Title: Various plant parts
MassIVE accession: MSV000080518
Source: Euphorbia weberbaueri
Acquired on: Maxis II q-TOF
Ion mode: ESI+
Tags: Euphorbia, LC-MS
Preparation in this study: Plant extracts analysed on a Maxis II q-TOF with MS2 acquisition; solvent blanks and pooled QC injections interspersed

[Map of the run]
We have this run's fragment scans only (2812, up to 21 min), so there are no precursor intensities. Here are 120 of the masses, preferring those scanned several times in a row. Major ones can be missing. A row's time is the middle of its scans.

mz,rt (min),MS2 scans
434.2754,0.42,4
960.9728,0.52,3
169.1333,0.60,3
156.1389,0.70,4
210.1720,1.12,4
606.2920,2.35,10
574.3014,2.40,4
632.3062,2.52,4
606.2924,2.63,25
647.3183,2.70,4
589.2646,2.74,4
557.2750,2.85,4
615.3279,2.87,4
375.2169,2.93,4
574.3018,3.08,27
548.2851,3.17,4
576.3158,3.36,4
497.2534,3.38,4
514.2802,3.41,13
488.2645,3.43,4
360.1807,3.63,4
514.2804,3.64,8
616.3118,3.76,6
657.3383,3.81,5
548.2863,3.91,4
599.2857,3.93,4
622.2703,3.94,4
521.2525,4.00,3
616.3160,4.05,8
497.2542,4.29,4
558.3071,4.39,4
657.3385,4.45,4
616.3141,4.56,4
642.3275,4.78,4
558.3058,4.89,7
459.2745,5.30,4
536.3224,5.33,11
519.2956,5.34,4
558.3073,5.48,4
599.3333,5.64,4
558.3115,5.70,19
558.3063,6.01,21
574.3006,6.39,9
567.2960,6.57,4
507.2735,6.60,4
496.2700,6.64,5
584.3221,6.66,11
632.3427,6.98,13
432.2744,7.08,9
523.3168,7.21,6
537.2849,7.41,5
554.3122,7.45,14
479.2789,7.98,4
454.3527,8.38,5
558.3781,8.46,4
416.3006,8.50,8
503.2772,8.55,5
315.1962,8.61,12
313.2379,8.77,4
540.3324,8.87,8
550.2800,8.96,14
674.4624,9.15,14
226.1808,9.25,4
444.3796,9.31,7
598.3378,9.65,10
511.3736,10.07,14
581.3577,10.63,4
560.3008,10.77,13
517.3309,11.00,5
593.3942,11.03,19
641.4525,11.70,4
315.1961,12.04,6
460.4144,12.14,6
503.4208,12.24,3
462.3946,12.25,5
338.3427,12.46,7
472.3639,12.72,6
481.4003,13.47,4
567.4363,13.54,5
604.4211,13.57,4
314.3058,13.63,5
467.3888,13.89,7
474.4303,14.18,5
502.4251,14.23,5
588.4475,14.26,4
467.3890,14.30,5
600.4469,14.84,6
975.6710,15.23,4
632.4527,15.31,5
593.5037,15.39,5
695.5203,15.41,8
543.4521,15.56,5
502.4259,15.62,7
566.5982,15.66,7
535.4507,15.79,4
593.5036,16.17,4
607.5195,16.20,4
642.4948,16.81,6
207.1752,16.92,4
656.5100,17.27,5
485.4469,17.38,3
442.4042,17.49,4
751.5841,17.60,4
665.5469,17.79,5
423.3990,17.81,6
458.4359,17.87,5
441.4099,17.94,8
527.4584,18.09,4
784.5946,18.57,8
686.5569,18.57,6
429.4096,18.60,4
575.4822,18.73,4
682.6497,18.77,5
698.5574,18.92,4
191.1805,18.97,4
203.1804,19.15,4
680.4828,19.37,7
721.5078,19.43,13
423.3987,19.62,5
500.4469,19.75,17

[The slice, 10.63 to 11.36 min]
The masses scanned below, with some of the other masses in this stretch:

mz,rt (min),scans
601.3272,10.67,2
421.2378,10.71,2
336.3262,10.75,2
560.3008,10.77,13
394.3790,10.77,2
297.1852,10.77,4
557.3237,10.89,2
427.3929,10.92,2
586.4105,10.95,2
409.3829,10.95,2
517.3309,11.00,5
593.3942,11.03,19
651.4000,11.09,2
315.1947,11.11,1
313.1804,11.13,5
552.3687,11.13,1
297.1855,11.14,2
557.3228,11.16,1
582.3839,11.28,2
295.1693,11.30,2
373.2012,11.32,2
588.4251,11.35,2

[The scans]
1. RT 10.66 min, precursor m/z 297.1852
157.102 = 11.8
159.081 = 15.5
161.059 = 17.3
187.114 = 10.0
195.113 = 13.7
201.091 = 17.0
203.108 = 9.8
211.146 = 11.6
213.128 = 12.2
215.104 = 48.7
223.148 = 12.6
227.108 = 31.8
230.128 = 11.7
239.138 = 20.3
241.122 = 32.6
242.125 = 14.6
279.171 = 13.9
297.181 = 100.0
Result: Best ion formula, uncertain: C20H25O2+. (p = 0.78).
Assigned peaks:
  m/z 157.102 C12H13+
  m/z 159.081 C11H11O+
  m/z 161.059 C10H9O2+
  m/z 187.114 C13H15O+
  m/z 201.091 C13H13O2+ (C7H12 lost)
  m/z 203.108 C13H15O2+ (C7H10 lost)
  m/z 211.146 C16H19+ (C4H6O2 lost)
  m/z 213.128 C15H17O+ (C5H8O lost)
  m/z 215.104 C14H15O2+ (C6H10 lost)
  m/z 223.148 C17H19+ (C3H6O2 lost)
  m/z 227.108 C15H15O2+ (C5H10 lost)
  m/z 241.122 C16H17O2+ (C4H8 lost)
  m/z 279.171 C20H23O+ (H2O lost)
  m/z 297.181 C20H25O2+ (precursor)

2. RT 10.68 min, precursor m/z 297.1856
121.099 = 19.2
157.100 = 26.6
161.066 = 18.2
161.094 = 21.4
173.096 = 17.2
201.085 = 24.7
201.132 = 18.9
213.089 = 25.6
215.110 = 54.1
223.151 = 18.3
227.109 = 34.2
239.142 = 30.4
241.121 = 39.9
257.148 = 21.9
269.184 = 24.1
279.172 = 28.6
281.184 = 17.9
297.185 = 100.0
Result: Best ion formula, uncertain: C20H25O2+.

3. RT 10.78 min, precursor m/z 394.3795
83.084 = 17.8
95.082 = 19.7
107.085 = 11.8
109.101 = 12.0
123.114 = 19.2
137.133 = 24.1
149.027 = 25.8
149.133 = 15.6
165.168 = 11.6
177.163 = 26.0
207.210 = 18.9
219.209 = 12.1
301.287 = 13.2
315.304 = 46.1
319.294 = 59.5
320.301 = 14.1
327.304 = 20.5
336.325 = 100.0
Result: Low-mass fragments fit 149.133 C11H17+, 137.133 C10H17+, 83.084 C6H11+. Formula: undetermined. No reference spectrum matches.

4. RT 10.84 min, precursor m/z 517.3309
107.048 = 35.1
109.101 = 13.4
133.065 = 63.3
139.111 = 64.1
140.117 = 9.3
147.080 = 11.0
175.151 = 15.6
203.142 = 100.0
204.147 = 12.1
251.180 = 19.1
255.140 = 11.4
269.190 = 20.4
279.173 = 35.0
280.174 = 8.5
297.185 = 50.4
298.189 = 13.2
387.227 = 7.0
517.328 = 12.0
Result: Tentative formulas, best first: C26H49N2O6S+, score 0.64. Top candidate: [M+H]+ of C26H48N2O6S. Under C26H49N2O6S+: assigned ions: 387.227 C19H35N2O4S+, 203.142 C14H19O+, 175.151 C10H23S+, 147.080 C10H11O+, 139.111 C9H15O+, 133.065 C9H9O+, 109.101 C8H13+, 107.048 C7H7O+. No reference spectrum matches.

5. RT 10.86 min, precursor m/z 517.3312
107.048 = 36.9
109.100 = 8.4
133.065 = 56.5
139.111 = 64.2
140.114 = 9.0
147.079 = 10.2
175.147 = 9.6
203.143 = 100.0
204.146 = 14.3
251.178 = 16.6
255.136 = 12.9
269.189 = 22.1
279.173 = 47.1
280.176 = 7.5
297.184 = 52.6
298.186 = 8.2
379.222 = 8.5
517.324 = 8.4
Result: Tentative formulas, best first: C26H49N2O6S+, score 0.63; C29H45N2O6+, score 0.18. Top candidate: [M+H]+ of C26H48N2O6S. Under C26H49N2O6S+: assigned ions: 379.222 C17H35N2O5S+, 203.143 C14H19O+, 175.147 C13H19+, 147.079 C10H11O+, 139.111 C9H15O+, 133.065 C9H9O+, 109.100 C8H13+, 107.048 C7H7O+. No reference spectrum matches.

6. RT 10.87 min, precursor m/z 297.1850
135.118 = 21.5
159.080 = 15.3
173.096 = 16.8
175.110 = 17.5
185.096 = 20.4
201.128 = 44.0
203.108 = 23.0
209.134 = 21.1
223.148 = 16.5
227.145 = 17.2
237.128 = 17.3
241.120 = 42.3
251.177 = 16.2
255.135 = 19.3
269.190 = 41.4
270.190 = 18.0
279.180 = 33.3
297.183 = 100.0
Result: Composition C20H25O2+; not identified further. (p = 0.93).
Assigned peaks:
  m/z 135.118 C10H15+
  m/z 159.080 C11H11O+
  m/z 173.096 C12H13O+
  m/z 175.110 C12H15O+
  m/z 185.096 C13H13O+
  m/z 201.128 C14H17O+ (C6H8O lost)
  m/z 203.108 C13H15O2+ (C7H10 lost)
  m/z 209.134 C16H17+ (C4H8O2 lost)
  m/z 223.148 C17H19+ (C3H6O2 lost)
  m/z 227.145 C16H19O+ (C4H6O lost)
  m/z 237.128 C17H17O+ (C3H8O lost)
  m/z 241.120 C16H17O2+ (C4H8 lost)
  m/z 251.177 C19H23+ (CH2O2 lost)
  m/z 255.135 C17H19O2+ (C3H6 lost)
  m/z 269.190 C19H25O+ (CO lost)
  m/z 297.183 C20H25O2+ (precursor)

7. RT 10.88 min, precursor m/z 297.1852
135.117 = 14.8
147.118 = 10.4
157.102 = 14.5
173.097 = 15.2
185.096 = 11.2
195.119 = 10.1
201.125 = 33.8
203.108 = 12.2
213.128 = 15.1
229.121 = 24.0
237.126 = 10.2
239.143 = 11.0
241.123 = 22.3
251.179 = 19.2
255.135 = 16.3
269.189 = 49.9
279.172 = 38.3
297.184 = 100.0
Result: Composition C20H25O2+; not identified further. (p = 1.00).
Assigned peaks:
  m/z 135.117 C10H15+
  m/z 147.118 C11H15+
  m/z 157.102 C12H13+
  m/z 173.097 C12H13O+
  m/z 185.096 C13H13O+
  m/z 195.119 C15H15+
  m/z 201.125 C14H17O+ (C6H8O lost)
  m/z 203.108 C13H15O2+ (C7H10 lost)
  m/z 213.128 C15H17O+ (C5H8O lost)
  m/z 229.121 C15H17O2+ (C5H8 lost)
  m/z 237.126 C17H17O+ (C3H8O lost)
  m/z 239.143 C17H19O+ (C3H6O lost)
  m/z 241.123 C16H17O2+ (C4H8 lost)
  m/z 251.179 C19H23+ (CH2O2 lost)
  m/z 255.135 C17H19O2+ (C3H6 lost)
  m/z 269.189 C19H25O+ (CO lost)
  m/z 279.172 C20H23O+ (H2O lost)
  m/z 297.184 C20H25O2+ (precursor)

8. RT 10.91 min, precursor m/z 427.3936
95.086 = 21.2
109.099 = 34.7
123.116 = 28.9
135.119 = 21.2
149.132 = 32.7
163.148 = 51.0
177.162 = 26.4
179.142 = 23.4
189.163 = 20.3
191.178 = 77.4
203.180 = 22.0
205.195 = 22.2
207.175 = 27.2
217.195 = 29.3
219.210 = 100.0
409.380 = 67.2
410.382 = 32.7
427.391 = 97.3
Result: Composition C30H51O+; not identified further. (p = 1.00). Class: Prenol lipids.
Assigned peaks:
  m/z 95.086 C7H11+
  m/z 109.099 C8H13+
  m/z 123.116 C9H15+
  m/z 149.132 C11H17+
  m/z 163.148 C12H19+
  m/z 177.162 C13H21+
  m/z 179.142 C12H19O+
  m/z 189.163 C14H21+
  m/z 191.178 C14H23+
  m/z 203.180 C15H23+
  m/z 205.195 C15H25+
  m/z 207.175 C14H23O+
  m/z 217.195 C16H25+
  m/z 219.210 C16H27+
  m/z 409.380 C30H49+ (H2O lost)
  m/z 427.391 C30H51O+ (precursor)

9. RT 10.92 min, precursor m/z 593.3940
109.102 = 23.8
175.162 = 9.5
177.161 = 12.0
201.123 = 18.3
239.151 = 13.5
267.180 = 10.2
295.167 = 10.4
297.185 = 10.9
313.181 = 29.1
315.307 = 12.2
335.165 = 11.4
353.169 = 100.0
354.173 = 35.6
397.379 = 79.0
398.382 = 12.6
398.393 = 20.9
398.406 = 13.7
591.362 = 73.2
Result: Low-mass fragments fit 109.102 C8H13+. Formula: undetermined. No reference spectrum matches.

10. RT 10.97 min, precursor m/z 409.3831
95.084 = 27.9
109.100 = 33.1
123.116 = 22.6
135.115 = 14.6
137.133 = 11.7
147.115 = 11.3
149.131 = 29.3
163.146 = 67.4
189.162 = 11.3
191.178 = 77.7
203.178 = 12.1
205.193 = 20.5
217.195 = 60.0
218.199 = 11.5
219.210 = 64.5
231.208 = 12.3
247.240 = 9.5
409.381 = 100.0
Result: Composition C30H49+; not identified further. (p = 1.00).
Assigned peaks:
  m/z 95.084 C7H11+
  m/z 109.100 C8H13+
  m/z 123.116 C9H15+
  m/z 137.133 C10H17+
  m/z 147.115 C11H15+
  m/z 149.131 C11H17+
  m/z 163.146 C12H19+
  m/z 189.162 C14H21+
  m/z 191.178 C14H23+
  m/z 203.178 C15H23+
  m/z 205.193 C15H25+
  m/z 217.195 C16H25+
  m/z 219.210 C16H27+
  m/z 231.208 C17H27+
  m/z 247.240 C18H31+
  m/z 409.381 C30H49+ (precursor)
Ranked candidates:
  beta-amyrin, CC1(C)CCC2(C)CCC3(C)C(=CCC4C5(C)CCC(O)C(C)(C)C5CCC43C)C2C1 as [M+H-H2O]+, p=0.07
  Dammarenediol II, CC(C)=CCCC(C)(O)C1CCC2(C)C1CCC1C3(C)CCC(O)C(C)(C)C3CCC12C as [M+H-2H2O]+, p=0.06
  not listed, p=0.87

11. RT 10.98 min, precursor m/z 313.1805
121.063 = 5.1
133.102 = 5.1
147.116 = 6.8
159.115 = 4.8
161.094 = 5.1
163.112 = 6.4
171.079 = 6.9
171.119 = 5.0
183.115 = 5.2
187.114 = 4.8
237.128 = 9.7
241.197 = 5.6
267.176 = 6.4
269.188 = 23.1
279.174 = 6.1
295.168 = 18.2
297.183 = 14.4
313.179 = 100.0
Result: Composition C20H25O3+; not identified further. (p = 0.98).
Assigned peaks:
  m/z 121.063 C8H9O+
  m/z 133.102 C10H13+
  m/z 147.116 C11H15+
  m/z 159.115 C12H15+
  m/z 161.094 C11H13O+
  m/z 163.112 C11H15O+
  m/z 171.079 C12H11O+
  m/z 183.115 C14H15+
  m/z 237.128 C17H17O+ (C3H8O2 lost)
  m/z 241.197 C18H25+ (C2O3 lost)
  m/z 267.176 C19H23O+ (CH2O2 lost)
  m/z 269.188 C19H25O+ (CO2 lost)
  m/z 295.168 C20H23O2+ (H2O lost)
  m/z 313.179 C20H25O3+ (precursor)

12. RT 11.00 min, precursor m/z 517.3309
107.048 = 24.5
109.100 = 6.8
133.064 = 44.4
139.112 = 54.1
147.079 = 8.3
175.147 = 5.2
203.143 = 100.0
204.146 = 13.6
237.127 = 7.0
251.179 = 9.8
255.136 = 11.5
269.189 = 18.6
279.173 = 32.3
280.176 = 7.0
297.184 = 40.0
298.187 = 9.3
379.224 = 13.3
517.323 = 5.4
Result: Tentative formulas, best first: C26H49N2O6S+, score 0.29. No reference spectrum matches.

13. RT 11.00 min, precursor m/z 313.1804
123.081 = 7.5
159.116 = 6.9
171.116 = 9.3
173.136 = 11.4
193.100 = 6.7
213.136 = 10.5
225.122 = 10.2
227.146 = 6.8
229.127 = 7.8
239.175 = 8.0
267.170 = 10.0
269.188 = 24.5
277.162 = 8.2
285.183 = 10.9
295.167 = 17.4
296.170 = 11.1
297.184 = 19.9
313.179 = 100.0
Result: Composition C20H25O3+; not identified further.

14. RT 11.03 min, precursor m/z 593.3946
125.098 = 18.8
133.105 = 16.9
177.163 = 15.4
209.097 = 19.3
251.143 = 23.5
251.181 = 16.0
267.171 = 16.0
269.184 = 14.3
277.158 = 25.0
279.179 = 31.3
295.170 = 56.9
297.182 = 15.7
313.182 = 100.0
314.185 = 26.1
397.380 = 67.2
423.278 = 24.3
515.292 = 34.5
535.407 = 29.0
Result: Low-mass fragments fit 125.098 C8H13O+. Formula: undetermined. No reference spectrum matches.

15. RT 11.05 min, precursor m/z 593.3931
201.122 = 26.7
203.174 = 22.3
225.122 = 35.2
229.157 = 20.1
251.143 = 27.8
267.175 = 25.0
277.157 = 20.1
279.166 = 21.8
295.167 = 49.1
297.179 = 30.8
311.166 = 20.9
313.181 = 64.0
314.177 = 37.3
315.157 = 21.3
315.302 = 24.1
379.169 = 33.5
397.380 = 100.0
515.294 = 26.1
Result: Formula: undetermined. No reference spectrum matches.

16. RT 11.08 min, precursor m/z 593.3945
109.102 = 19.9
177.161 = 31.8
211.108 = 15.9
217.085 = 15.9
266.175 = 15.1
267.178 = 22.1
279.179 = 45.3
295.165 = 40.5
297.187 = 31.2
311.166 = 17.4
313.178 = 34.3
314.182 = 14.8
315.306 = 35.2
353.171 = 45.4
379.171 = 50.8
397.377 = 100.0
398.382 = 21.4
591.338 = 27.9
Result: Low-mass fragments fit 109.102 C8H13+. Formula: undetermined. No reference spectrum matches.

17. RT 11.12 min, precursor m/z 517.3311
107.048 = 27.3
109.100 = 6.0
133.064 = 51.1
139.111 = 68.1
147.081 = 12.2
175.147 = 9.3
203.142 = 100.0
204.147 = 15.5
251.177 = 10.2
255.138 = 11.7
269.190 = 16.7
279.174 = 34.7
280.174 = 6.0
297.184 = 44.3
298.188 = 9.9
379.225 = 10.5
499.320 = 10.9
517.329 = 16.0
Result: Mass differences fit H2O to 499.320. Tentative formulas, best first: C26H49N2O6S+, score 0.55; C29H45N2O6+, score 0.12. Top candidate: [M+H]+ of C26H48N2O6S. Under C26H49N2O6S+: peaks explained: 499.320 C26H47N2O5S+, 379.225 C17H35N2O5S+, 203.142 C14H19O+, 175.147 C13H19+, 147.081 C10H11O+, 139.111 C9H15O+, 133.064 C9H9O+, 109.100 C8H13+, 107.048 C7H7O+. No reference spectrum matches.

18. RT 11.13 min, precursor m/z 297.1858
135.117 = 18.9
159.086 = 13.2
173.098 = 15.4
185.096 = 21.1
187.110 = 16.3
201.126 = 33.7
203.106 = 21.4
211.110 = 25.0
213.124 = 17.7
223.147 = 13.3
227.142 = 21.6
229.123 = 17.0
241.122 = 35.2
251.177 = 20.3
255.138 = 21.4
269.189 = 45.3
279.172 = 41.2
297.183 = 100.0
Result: Composition C20H25O2+; not identified further. (p = 1.00).
Assigned peaks:
  m/z 135.117 C10H15+
  m/z 173.098 C12H13O+
  m/z 185.096 C13H13O+
  m/z 187.110 C13H15O+
  m/z 201.126 C14H17O+ (C6H8O lost)
  m/z 203.106 C13H15O2+ (C7H10 lost)
  m/z 211.110 C15H15O+ (C5H10O lost)
  m/z 223.147 C17H19+ (C3H6O2 lost)
  m/z 227.142 C16H19O+ (C4H6O lost)
  m/z 229.123 C15H17O2+ (C5H8 lost)
  m/z 241.122 C16H17O2+ (C4H8 lost)
  m/z 251.177 C19H23+ (CH2O2 lost)
  m/z 255.138 C17H19O2+ (C3H6 lost)
  m/z 269.189 C19H25O+ (CO lost)
  m/z 279.172 C20H23O+ (H2O lost)
  m/z 297.183 C20H25O2+ (precursor)

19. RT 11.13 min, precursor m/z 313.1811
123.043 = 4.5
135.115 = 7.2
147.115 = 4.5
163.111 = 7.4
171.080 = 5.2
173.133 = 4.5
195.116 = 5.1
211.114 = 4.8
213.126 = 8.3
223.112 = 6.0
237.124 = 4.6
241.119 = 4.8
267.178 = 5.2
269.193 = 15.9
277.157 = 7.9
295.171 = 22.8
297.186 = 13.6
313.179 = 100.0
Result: Best ion formula, uncertain: C20H25O3+. (p = 0.67).
Assigned peaks:
  m/z 123.043 C7H7O2+
  m/z 135.115 C10H15+
  m/z 147.115 C11H15+
  m/z 163.111 C11H15O+
  m/z 171.080 C12H11O+
  m/z 173.133 C13H17+
  m/z 195.116 C15H15+
  m/z 213.126 C15H17O+
  m/z 223.112 C16H15O+ (C4H10O2 lost)
  m/z 241.119 C16H17O2+ (C4H8O lost)
  m/z 277.157 C20H21O+ (2 H2O lost)
  m/z 295.171 C20H23O2+ (H2O lost)
  m/z 313.179 C20H25O3+ (precursor)

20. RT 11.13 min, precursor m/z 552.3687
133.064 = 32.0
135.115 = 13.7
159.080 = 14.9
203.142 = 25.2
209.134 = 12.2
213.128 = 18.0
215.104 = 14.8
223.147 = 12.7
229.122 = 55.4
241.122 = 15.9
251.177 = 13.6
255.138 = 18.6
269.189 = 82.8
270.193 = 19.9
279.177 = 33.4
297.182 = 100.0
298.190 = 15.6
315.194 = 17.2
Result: Tentative formulas, best first: C34H50NO5+, score 0.35. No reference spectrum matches.

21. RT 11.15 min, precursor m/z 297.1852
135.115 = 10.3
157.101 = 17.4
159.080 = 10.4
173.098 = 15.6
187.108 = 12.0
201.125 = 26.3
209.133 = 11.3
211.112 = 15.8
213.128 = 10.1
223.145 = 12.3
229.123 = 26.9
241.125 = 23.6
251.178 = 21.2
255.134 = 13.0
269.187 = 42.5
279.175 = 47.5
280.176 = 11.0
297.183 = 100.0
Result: Composition C20H25O2+; not identified further. (p = 1.00).
Assigned peaks:
  m/z 135.115 C10H15+
  m/z 157.101 C12H13+
  m/z 159.080 C11H11O+
  m/z 201.125 C14H17O+ (C6H8O lost)
  m/z 209.133 C16H17+ (C4H8O2 lost)
  m/z 211.112 C15H15O+ (C5H10O lost)
  m/z 213.128 C15H17O+ (C5H8O lost)
  m/z 229.123 C15H17O2+ (C5H8 lost)
  m/z 251.178 C19H23+ (CH2O2 lost)
  m/z 269.187 C19H25O+ (CO lost)
  m/z 279.175 C20H23O+ (H2O lost)
  m/z 297.183 C20H25O2+ (precursor)

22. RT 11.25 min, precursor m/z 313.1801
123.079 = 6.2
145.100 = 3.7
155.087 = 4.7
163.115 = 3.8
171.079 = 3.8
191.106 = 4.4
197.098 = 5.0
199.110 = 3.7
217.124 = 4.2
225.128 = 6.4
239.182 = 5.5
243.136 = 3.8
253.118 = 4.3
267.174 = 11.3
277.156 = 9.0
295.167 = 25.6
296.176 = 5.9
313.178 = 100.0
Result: Best ion formula, uncertain: C20H25O3+. (p = 0.76).
Assigned peaks:
  m/z 123.079 C8H11O+
  m/z 145.100 C11H13+
  m/z 171.079 C12H11O+
  m/z 191.106 C12H15O2+
  m/z 199.110 C14H15O+
  m/z 217.124 C14H17O2+ (C6H8O lost)
  m/z 225.128 C16H17O+ (C4H8O2 lost)
  m/z 243.136 C16H19O2+ (C4H6O lost)
  m/z 267.174 C19H23O+ (CH2O2 lost)
  m/z 277.156 C20H21O+ (2 H2O lost)
  m/z 295.167 C20H23O2+ (H2O lost)
  m/z 313.178 C20H25O3+ (precursor)

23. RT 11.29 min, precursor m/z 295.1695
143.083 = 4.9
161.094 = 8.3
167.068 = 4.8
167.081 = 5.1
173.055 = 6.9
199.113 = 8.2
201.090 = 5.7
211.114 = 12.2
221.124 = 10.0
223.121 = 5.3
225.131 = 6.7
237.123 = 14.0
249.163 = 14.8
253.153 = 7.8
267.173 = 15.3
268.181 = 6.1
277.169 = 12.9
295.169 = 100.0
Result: Best ion formula, uncertain: C20H23O2+.

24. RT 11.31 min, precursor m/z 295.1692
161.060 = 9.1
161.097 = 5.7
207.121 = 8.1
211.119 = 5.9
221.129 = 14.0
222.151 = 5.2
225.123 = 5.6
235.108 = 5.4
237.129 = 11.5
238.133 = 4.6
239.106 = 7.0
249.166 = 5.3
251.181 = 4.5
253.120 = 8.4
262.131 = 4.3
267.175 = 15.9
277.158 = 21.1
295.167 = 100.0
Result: Composition C20H23O2+; not identified further. (p = 0.93).
Assigned peaks:
  m/z 161.060 C10H9O2+
  m/z 161.097 C11H13O+
  m/z 237.129 C17H17O+ (C3H6O lost)
  m/z 239.106 C16H15O2+ (C4H8 lost)
  m/z 249.166 C19H21+ (CH2O2 lost)
  m/z 251.181 C19H23+ (CO2 lost)
  m/z 253.120 C17H17O2+ (C3H6 lost)
  m/z 267.175 C19H23O+ (CO lost)
  m/z 277.158 C20H21O+ (H2O lost)
  m/z 295.167 C20H23O2+ (precursor)

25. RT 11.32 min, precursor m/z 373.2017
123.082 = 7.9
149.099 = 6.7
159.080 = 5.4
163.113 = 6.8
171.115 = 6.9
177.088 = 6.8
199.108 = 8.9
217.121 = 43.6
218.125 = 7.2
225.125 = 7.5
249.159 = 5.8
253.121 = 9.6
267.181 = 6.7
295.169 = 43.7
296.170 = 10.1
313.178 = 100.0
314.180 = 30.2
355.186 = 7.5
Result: Likely formula C22H28O5 ([M+H]+, ion C22H29O5+). (p = 0.82).
Assigned peaks:
  m/z 123.082 C8H11O+
  m/z 159.080 C11H11O+
  m/z 163.113 C11H15O+
  m/z 171.115 C13H15+
  m/z 217.121 C14H17O2+
  m/z 225.125 C16H17O+
  m/z 253.121 C17H17O2+
  m/z 295.169 C20H23O2+ (C2H6O3 lost)
  m/z 313.178 C20H25O3+ (C2H4O2 lost)
  m/z 355.186 C22H27O4+ (H2O lost)

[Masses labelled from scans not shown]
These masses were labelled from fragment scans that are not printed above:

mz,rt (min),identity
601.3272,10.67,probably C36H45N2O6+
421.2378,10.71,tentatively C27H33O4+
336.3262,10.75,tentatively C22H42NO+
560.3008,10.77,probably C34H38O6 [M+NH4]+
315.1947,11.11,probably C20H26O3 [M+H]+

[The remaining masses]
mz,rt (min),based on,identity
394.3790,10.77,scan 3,not assigned
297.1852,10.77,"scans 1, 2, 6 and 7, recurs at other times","tentatively C20H25O2+ (perhaps background, or a peak's tail)"
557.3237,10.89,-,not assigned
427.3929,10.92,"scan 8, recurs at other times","C30H51O+ (perhaps background, or a peak's tail)"
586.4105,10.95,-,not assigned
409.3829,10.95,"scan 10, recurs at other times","C30H49+ (perhaps background, or a peak's tail)"
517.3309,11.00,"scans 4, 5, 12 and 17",not assigned
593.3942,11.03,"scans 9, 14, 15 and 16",not assigned
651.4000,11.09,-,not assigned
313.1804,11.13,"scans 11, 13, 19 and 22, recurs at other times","C20H25O3+ (perhaps background, or a peak's tail)"
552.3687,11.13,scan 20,not assigned
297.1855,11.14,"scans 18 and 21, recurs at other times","C20H25O2+ (perhaps background, or a peak's tail)"
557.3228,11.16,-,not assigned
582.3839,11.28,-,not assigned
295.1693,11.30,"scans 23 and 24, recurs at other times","tentatively C20H23O2+ (perhaps background, or a peak's tail)"
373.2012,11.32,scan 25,probably C22H28O5 [M+H]+
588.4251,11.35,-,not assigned